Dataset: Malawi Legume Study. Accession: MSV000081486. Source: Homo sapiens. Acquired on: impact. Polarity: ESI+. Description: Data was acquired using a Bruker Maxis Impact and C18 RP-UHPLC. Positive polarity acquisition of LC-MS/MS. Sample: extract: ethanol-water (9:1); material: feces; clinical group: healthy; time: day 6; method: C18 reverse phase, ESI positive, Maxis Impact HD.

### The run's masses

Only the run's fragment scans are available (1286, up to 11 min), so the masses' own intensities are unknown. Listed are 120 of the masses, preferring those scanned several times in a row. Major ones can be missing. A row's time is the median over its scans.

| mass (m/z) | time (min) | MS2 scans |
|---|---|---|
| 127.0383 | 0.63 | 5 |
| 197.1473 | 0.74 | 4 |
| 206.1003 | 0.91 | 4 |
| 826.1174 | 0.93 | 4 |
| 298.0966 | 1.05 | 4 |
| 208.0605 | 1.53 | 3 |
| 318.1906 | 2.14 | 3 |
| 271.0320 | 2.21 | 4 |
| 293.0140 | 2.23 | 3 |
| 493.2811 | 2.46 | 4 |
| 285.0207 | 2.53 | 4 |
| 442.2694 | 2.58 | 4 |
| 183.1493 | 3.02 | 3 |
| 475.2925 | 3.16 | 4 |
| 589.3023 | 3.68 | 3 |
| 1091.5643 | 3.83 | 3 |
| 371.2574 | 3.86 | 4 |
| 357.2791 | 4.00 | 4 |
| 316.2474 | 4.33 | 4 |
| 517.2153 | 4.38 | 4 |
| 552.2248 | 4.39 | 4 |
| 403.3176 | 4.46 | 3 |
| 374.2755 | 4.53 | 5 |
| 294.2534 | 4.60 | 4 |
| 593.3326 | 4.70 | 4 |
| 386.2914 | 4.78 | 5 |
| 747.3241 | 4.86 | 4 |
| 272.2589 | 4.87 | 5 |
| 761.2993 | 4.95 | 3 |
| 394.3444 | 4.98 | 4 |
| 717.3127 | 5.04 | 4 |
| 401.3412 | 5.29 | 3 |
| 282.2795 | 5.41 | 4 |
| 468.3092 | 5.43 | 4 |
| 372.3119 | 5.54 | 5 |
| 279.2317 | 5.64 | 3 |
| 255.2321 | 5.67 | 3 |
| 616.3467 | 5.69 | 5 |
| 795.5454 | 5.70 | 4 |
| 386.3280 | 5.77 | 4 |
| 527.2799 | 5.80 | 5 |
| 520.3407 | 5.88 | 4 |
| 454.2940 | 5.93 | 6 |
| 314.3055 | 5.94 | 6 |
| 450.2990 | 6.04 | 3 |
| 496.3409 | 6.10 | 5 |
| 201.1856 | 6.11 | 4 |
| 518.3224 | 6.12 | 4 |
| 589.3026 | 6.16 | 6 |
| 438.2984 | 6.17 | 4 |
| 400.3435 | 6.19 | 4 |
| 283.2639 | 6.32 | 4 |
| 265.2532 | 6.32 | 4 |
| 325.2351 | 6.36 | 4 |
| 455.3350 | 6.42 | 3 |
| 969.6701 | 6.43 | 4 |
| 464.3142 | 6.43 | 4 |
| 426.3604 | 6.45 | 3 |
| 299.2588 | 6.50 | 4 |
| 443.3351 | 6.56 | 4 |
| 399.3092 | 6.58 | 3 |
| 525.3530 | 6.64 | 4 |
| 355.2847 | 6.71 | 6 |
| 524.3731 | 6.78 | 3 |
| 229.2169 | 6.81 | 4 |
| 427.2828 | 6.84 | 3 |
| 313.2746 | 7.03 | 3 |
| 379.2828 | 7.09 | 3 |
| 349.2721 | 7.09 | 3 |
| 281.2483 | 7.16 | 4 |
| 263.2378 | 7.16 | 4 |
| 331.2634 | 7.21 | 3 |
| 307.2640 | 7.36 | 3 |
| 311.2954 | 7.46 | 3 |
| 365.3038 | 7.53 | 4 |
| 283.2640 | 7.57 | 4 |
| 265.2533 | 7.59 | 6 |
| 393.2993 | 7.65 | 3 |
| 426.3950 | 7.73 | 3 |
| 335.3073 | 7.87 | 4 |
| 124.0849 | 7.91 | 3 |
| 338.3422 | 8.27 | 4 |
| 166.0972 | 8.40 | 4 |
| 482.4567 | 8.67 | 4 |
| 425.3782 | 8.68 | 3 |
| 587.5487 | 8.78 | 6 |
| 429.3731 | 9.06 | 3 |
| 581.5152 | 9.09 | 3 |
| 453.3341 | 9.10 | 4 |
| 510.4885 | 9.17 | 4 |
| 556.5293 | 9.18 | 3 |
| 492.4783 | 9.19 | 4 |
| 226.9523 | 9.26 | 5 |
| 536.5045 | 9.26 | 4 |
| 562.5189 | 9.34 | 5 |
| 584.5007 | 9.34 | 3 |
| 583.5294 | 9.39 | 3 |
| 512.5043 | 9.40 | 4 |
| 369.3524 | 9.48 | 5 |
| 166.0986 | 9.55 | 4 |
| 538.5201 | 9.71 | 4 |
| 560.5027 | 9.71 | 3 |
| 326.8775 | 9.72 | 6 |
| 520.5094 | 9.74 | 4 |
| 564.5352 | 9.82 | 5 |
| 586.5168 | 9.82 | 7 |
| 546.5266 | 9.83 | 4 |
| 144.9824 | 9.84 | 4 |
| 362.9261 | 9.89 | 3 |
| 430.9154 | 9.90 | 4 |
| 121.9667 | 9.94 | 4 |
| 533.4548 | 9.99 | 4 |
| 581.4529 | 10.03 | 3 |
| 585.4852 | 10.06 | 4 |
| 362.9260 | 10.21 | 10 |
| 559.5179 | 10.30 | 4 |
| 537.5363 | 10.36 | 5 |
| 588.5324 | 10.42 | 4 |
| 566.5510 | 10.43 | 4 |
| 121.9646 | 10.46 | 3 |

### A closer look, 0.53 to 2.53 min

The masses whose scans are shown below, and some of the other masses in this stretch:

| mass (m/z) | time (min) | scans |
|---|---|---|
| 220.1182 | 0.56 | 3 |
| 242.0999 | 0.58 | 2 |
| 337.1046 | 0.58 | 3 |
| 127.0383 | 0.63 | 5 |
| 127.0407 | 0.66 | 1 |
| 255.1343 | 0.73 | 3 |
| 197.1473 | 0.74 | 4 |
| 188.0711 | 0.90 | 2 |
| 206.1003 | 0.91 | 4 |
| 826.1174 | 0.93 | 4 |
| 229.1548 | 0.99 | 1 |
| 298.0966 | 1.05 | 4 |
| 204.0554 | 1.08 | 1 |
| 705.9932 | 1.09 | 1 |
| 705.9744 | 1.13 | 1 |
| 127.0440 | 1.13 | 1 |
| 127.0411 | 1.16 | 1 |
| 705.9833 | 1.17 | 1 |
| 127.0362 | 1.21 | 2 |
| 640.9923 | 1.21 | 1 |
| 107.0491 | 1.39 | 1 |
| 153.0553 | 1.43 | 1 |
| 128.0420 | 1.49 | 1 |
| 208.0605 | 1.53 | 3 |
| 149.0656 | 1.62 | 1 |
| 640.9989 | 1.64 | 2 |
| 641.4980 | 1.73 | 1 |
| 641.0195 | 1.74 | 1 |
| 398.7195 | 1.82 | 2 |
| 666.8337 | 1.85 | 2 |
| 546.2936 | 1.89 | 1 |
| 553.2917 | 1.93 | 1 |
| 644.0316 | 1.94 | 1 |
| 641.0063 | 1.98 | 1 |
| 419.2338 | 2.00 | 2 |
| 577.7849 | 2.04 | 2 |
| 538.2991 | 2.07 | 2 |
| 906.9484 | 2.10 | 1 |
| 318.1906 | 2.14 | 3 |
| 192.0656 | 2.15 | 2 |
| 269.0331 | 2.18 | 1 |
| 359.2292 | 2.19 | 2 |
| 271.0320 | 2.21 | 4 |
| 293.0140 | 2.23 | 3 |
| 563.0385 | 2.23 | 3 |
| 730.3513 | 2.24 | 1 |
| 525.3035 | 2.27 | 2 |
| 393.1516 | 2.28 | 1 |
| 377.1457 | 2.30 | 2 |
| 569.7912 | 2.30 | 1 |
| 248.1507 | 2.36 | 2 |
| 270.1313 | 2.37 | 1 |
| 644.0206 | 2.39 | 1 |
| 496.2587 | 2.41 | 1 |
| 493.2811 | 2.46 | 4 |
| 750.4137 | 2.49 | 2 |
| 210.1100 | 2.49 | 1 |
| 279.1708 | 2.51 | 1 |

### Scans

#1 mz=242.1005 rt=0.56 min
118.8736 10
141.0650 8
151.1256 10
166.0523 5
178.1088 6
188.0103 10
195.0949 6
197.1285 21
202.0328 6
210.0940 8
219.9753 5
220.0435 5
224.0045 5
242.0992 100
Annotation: Ion formula C9H17NNaO5+; adduct and structure open. Another ion of the same compound would help confirm this.

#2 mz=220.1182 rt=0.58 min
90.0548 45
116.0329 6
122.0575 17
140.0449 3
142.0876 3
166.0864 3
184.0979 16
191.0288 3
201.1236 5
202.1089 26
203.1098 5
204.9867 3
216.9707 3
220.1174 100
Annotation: Tentatively pantothenic acid, CC(C)(CO)C(O)C(=O)NCCC(=O)O (C9H17NO5, [M+H]+).
Possible structures for C9H17NO5 [M+H]+ (probability):
  0.56 pantothenic acid, CC(C)(CO)C(O)C(=O)NCCC(=O)O
  0.04 2-[(2,4-dihydroxy-3,3-dimethylbutanoyl)amino]propanoic acid, CC(NC(=O)C(O)C(C)(C)CO)C(=O)O
  0.40 other
Peak formulas, by exact mass:
  90.0548 C3H8NO2+
  166.0864 C9H12NO2+ (3 H2O lost)
  184.0979 C9H14NO3+ (2 H2O lost)
  220.1174 C9H18NO5+ precursor

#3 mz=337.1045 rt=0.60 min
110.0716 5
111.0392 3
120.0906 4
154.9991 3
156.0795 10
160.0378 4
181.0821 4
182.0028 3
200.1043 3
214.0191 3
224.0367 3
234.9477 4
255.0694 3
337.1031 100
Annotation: Best ion formula, uncertain: C18H18NaO5+. Another ion of the same compound would help confirm this.

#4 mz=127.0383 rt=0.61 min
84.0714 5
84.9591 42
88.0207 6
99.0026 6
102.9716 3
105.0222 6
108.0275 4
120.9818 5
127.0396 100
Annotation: Likely inorganic or metal-containing ion. A better scan would help confirm this.

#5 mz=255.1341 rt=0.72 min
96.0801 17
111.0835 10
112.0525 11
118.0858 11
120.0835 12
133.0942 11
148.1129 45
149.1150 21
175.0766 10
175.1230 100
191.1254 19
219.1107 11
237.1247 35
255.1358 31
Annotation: Likely pyrraline, NC(CCCCn1c(C=O)ccc1CO)C(=O)O (C12H18N2O4, [M+H]+).
Possible structures for C12H18N2O4 [M+H]+ (probability):
  0.71 pyrraline, NC(CCCCn1c(C=O)ccc1CO)C(=O)O
  0.29 other
Peak formulas, by exact mass:
  96.0801 C6H10N+
  118.0858 C5H12NO2+ (piece *CCCC(N)C(=O)O)
  148.1129 C10H14N+
  175.0766 C11H11O2+
  175.1230 C11H15N2+ (CH4O4 lost)
  237.1247 C12H17N2O3+ (H2O lost)
  255.1358 C12H19N2O4+ precursor

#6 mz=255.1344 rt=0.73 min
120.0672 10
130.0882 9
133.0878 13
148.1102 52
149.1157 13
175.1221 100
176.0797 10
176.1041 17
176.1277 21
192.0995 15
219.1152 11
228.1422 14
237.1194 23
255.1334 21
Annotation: Ion formula C12H19N2O4+; adduct and structure open.

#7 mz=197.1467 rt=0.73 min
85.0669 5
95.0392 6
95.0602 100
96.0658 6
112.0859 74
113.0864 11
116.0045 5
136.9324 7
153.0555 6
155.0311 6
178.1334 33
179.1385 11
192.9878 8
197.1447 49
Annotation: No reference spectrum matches. No formula scored well.

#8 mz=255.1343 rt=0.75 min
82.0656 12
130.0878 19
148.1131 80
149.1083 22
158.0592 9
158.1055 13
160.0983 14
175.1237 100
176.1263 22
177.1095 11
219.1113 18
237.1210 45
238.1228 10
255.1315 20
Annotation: Likely pyrraline, NC(CCCCn1c(C=O)ccc1CO)C(=O)O (C12H18N2O4, [M+H]+).
Possible structures for C12H18N2O4 [M+H]+ (probability):
  0.79 pyrraline, NC(CCCCn1c(C=O)ccc1CO)C(=O)O
  0.21 other
Peak formulas, by exact mass:
  82.0656 C5H8N+
  148.1131 C10H14N+
  149.1083 C9H13N2+
  175.1237 C11H15N2+ (CH4O4 lost)
  255.1315 C12H19N2O4+ precursor

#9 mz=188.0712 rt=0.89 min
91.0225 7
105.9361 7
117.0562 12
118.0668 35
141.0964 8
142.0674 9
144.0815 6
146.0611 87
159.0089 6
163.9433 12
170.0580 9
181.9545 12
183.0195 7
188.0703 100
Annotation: Ion formula C11H10NO2+; adduct and structure open.

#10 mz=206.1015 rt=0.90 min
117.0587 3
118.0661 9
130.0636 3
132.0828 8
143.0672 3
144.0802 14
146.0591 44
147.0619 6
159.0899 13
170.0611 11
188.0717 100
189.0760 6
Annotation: Best ion formula, uncertain: C8H16NO5+. This spectrum alone may not be enough to confirm it. Much of the strong signal is not assigned to this ion.

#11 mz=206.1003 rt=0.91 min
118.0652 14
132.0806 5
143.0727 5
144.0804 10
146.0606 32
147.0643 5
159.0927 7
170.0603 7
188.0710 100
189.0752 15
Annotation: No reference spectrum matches. No formula scored well. Fragments with one fitting formula: 144.0804 C10H10N+, 132.0806 C9H10N+, 118.0652 C8H8N+.

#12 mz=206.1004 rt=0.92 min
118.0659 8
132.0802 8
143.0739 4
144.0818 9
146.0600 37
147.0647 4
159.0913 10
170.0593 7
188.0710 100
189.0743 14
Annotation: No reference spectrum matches. No formula scored well. Fragments with one fitting formula: 144.0818 C10H10N+, 132.0802 C9H10N+, 118.0659 C8H8N+.

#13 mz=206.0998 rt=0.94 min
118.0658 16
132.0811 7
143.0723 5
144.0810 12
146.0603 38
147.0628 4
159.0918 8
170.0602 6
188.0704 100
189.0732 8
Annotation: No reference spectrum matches. No formula scored well. Fragments with one fitting formula: 144.0810 C10H10N+, 132.0811 C9H10N+, 118.0658 C8H8N+.

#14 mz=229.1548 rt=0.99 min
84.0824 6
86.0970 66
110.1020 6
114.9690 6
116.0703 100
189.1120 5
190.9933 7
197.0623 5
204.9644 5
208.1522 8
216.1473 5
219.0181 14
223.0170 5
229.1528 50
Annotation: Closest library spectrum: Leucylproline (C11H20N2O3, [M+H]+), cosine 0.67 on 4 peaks; too weak to name it. Candidate ion formulas, none certain: C11H21N2O3+, score 0.12. Fragments with one fitting formula: 116.0703 C5H10NO2+, 86.0970 C5H12N+.

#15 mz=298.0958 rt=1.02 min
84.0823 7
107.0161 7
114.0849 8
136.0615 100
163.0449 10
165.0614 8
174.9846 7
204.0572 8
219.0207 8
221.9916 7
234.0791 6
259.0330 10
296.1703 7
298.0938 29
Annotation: Tentatively 5'-methylthioadenosine, CSCC1OC(n2cnc3c(N)ncnc32)C(O)C1O (C11H15N5O3S, [M+H]+). A better scan would help confirm this.
Possible structures for C11H15N5O3S [M+H]+ (probability):
  0.52 5'-methylthioadenosine, CSCC1OC(n2cnc3c(N)ncnc32)C(O)C1O
  0.12 CSC1C(O)C(CO)OC1n1cnc2c(N)ncnc21
  0.05 CC1(n2cnc3c(N)ncnc32)OC(CO)C(O)C1S
  0.31 other
Peak formulas, by exact mass:
  107.0161 C3H7O2S+
  136.0615 C5H6N5+
  163.0449 C9H9NS+•
  298.0938 C11H16N5O3S+ precursor

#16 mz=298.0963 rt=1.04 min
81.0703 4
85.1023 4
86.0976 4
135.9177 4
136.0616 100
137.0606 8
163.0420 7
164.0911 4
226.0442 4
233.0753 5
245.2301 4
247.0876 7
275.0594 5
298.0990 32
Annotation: Tentatively 5'-methylthioadenosine, CSCC1OC(n2cnc3c(N)ncnc32)C(O)C1O (C11H15N5O3S, [M+H]+).
Possible structures for C11H15N5O3S [M+H]+ (probability):
  0.56 5'-methylthioadenosine, CSCC1OC(n2cnc3c(N)ncnc32)C(O)C1O
  0.06 CSC1C(O)C(CO)OC1n1cnc2c(N)ncnc21
  0.05 CC1(n2cnc3c(N)ncnc32)OC(CO)C(O)C1S
  0.33 other
Peak formulas, by exact mass:
  136.0616 C5H6N5+
  137.0606 C8H9O2+
  163.0420 C6H11O3S+
  298.0990 C11H16N5O3S+ precursor

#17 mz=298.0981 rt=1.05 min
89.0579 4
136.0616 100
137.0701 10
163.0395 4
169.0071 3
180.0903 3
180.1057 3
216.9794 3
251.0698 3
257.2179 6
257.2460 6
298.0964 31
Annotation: Tentatively 5'-methylthioadenosine, CSCC1OC(n2cnc3c(N)ncnc32)C(O)C1O (C11H15N5O3S, [M+H]+).
Possible structures for C11H15N5O3S [M+H]+ (probability):
  0.56 5'-methylthioadenosine, CSCC1OC(n2cnc3c(N)ncnc32)C(O)C1O
  0.13 CSC1C(O)C(CO)OC1n1cnc2c(N)ncnc21
  0.05 CC1(n2cnc3c(N)ncnc32)OC(CO)C(O)C1S
  0.26 other
Peak formulas, by exact mass:
  136.0616 C5H6N5+
  137.0701 C5H7N5+•
  298.0964 C11H16N5O3S+ precursor

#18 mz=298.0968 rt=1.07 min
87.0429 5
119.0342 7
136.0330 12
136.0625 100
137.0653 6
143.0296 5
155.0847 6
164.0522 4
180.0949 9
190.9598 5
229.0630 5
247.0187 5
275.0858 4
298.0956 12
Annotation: Tentatively 5'-methylthioadenosine, CSCC1OC(n2cnc3c(N)ncnc32)C(O)C1O (C11H15N5O3S, [M+H]+). A better scan would help confirm this.
Possible structures for C11H15N5O3S [M+H]+ (probability):
  0.52 5'-methylthioadenosine, CSCC1OC(n2cnc3c(N)ncnc32)C(O)C1O
  0.12 CSC1C(O)C(CO)OC1n1cnc2c(N)ncnc21
  0.05 CC1(n2cnc3c(N)ncnc32)OC(CO)C(O)C1S
  0.31 other
Peak formulas, by exact mass:
  136.0625 C5H6N5+
  164.0522 C9H10NS+
  298.0956 C11H16N5O3S+ precursor

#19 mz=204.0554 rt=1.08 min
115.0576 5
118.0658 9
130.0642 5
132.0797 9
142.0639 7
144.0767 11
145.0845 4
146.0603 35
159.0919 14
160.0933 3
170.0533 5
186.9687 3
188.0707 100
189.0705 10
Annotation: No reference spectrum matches. No formula scored well. Fragments with one fitting formula: 144.0767 C5H10N3O2+.

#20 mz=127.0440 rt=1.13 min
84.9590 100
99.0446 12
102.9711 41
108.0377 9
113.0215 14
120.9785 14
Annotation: Likely inorganic or metal-containing ion.

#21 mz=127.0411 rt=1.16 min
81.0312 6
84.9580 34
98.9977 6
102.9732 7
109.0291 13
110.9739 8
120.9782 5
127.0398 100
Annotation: Likely inorganic or metal-containing ion. A better scan would help confirm this.

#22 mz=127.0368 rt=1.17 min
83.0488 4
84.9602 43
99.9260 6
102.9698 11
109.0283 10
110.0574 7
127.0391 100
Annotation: Likely inorganic or metal-containing ion. A better scan would help confirm this.

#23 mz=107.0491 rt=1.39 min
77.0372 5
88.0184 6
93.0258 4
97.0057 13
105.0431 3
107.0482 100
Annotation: Ion formula C7H7O+; adduct and structure open. A better scan would help confirm this.

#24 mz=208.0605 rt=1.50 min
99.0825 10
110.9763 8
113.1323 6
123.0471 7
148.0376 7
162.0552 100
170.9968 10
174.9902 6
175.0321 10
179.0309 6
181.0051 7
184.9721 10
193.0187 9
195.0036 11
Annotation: Best ion formula, uncertain: C10H10NO4+.
Peak formulas, by exact mass:
  162.0552 C9H8NO2+ (CH2O2 lost)

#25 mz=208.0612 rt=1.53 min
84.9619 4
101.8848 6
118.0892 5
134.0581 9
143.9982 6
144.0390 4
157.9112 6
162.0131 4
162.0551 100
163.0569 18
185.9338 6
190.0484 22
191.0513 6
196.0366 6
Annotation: Ion C10H10NO4+, likely [M+H]+ of C10H9NO4; structure open. A better scan would help confirm this.
Peak formulas, by exact mass:
  162.0551 C9H8NO2+ (CH2O2 lost)

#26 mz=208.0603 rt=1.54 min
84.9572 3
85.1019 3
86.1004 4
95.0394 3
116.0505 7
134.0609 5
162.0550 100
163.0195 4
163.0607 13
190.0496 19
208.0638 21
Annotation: Ion C10H10NO4+, likely [M+H]+ of C10H9NO4; structure open. A better scan would help confirm this.
Peak formulas, by exact mass:
  116.0505 C8H6N+ (C2H4O4 lost)
  134.0609 C8H8NO+ (C2H2O3 lost)
  162.0550 C9H8NO2+ (CH2O2 lost)
  190.0496 C10H8NO3+ (H2O lost)

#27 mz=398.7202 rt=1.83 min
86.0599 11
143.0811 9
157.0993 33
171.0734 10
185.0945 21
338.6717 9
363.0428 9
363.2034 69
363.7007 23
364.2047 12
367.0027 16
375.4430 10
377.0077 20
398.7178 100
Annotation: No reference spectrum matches. No formula scored well. Fragments with one fitting formula: 143.0811 C6H11N2O2+, 86.0599 C4H8NO+.

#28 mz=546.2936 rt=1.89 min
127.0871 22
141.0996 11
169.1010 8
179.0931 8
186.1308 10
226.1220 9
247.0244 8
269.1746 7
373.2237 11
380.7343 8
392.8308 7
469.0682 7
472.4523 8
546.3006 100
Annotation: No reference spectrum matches. No formula scored well. Fragments with one fitting formula: 169.1010 C13H13+, 127.0871 C6H11N2O+.

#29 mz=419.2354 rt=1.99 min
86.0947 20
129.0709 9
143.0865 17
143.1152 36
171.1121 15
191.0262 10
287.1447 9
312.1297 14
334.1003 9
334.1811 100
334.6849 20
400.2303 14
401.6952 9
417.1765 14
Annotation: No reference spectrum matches. No formula scored well. Fragments with one fitting formula: 143.0865 C11H11+, 129.0709 C10H9+.

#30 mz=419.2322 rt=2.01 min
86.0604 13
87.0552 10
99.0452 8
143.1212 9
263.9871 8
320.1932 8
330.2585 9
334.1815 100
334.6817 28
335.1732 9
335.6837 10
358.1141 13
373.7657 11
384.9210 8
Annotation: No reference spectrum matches. No formula scored well. Fragments with one fitting formula: 87.0552 C3H7N2O+, 86.0604 C4H8NO+.

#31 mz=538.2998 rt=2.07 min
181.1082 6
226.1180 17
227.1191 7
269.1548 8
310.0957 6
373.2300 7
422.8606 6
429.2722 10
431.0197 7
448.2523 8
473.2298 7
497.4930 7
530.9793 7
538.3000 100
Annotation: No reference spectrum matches. No formula scored well.

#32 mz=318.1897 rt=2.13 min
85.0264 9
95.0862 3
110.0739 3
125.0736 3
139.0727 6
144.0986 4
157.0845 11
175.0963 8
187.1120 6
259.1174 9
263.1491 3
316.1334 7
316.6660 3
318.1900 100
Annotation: Ion formula C15H28NO6+; adduct and structure open. A better scan would help confirm this.

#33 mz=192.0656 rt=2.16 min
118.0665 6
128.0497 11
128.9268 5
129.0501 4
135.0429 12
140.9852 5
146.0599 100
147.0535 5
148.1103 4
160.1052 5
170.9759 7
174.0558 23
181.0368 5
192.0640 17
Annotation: Tentatively (2-oxo-2,3-dihydro-1H-indol-3-yl)acetic acid, O=C(O)CC1C(O)=Nc2ccccc21 (C10H9NO3, [M+H]+). A better scan would help confirm this.
Possible structures for C10H9NO3 [M+H]+ (probability):
  0.57 (2-oxo-2,3-dihydro-1H-indol-3-yl)acetic acid, O=C(O)CC1C(O)=Nc2ccccc21
  0.04 5-hydroxyindole-3-acetic acid, O=C(O)Cc1c[nH]c2ccc(O)cc12
  0.39 other
Peak formulas, by exact mass:
  128.0497 C9H6N+ (CH2O2 + H2O lost)
  146.0599 C9H8NO+ (CH2O2 lost)
  174.0558 C10H8NO2+ (H2O lost)
  192.0640 C10H10NO3+ precursor

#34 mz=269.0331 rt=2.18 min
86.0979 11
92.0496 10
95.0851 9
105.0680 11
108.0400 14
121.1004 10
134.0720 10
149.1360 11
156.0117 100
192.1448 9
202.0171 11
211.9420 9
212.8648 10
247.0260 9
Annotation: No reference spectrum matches. No formula scored well. Fragments with one fitting formula: 92.0496 C6H6N+.

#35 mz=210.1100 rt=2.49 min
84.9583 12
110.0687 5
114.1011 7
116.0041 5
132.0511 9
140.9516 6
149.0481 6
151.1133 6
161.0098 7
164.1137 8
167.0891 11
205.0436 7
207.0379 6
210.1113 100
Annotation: Ion formula C9H17NNaO3+; adduct and structure open. Another ion of the same compound would help confirm this.

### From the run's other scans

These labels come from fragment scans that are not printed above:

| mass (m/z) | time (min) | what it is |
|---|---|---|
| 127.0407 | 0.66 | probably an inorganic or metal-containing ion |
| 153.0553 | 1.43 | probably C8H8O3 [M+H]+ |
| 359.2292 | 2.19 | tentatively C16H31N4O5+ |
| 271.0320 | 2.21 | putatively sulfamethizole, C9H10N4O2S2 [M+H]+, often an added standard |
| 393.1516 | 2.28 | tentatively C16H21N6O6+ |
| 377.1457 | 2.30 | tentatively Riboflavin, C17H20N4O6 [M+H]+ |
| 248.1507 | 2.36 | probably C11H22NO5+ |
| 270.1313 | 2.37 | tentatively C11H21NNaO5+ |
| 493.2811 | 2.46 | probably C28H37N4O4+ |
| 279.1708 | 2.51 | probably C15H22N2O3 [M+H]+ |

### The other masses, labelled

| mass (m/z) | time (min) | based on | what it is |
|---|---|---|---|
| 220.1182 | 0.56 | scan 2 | tentatively pantothenic acid, C9H17NO5 [M+H]+ |
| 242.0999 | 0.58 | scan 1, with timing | probably [M+Na]+ of the molecule that gives 220.1182 (tentatively pantothenic acid) |
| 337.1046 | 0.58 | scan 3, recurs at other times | tentatively C18H18NaO5+ (perhaps background, or a peak's tail) |
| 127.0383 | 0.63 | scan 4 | probably an inorganic or metal-containing ion |
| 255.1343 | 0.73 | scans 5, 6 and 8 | likely pyrraline, C12H18N2O4 [M+H]+ |
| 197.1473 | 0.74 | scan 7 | unassigned |
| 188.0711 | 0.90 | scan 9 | probably C11H10NO2+ |
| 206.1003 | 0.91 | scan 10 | tentatively C8H16NO5+ (the spectrum may be mixed) |
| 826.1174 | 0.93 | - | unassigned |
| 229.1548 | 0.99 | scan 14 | unassigned |
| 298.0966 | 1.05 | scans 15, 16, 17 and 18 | tentatively 5'-methylthioadenosine, C11H15N5O3S [M+H]+ |
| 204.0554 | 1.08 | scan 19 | unassigned |
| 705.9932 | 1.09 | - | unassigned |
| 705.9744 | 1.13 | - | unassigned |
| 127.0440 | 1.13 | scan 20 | probably an inorganic or metal-containing ion |
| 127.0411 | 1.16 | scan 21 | probably an inorganic or metal-containing ion |
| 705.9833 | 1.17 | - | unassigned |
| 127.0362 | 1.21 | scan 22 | probably an inorganic or metal-containing ion |
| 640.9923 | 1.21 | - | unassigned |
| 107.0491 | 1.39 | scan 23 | probably C7H7O+ |
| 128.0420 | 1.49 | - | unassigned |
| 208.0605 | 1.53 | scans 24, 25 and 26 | probably C10H9NO4 [M+H]+ |
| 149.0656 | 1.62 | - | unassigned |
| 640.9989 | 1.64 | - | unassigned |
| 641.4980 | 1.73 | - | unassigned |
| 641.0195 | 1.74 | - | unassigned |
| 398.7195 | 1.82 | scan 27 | unassigned |
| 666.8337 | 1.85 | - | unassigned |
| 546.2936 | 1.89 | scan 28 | unassigned |
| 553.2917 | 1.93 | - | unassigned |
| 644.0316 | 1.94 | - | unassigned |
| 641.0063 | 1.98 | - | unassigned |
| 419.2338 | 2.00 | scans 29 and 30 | unassigned |
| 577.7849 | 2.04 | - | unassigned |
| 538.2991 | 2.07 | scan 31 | unassigned |
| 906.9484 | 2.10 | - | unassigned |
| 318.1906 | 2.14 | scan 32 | probably C15H28NO6+ |
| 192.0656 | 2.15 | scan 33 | tentatively (2-oxo-2,3-dihydro-1H-indol-3-yl)acetic acid, C10H9NO3 [M+H]+ |
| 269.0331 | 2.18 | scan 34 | unassigned |
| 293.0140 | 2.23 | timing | probably [M+Na]+ of the molecule that gives 271.0320 (putatively sulfamethizole), often an added standard |
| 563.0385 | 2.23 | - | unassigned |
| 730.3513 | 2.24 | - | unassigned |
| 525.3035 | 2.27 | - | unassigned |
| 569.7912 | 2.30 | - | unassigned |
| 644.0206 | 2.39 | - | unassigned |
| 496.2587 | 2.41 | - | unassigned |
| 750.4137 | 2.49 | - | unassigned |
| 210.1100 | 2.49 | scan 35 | probably C9H17NNaO3+ |

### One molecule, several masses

- At 0.56 min, 2 masses probably come from one molecule, tentatively pantothenic acid (C9H17NO5): 220.1182 [M+H]+ and 242.0999 [M+Na]+.
- At 2.21 min, 2 masses probably come from one molecule, putatively sulfamethizole (C9H10N4O2S2), often an added standard: 271.0320 [M+H]+ and 293.0140 [M+Na]+.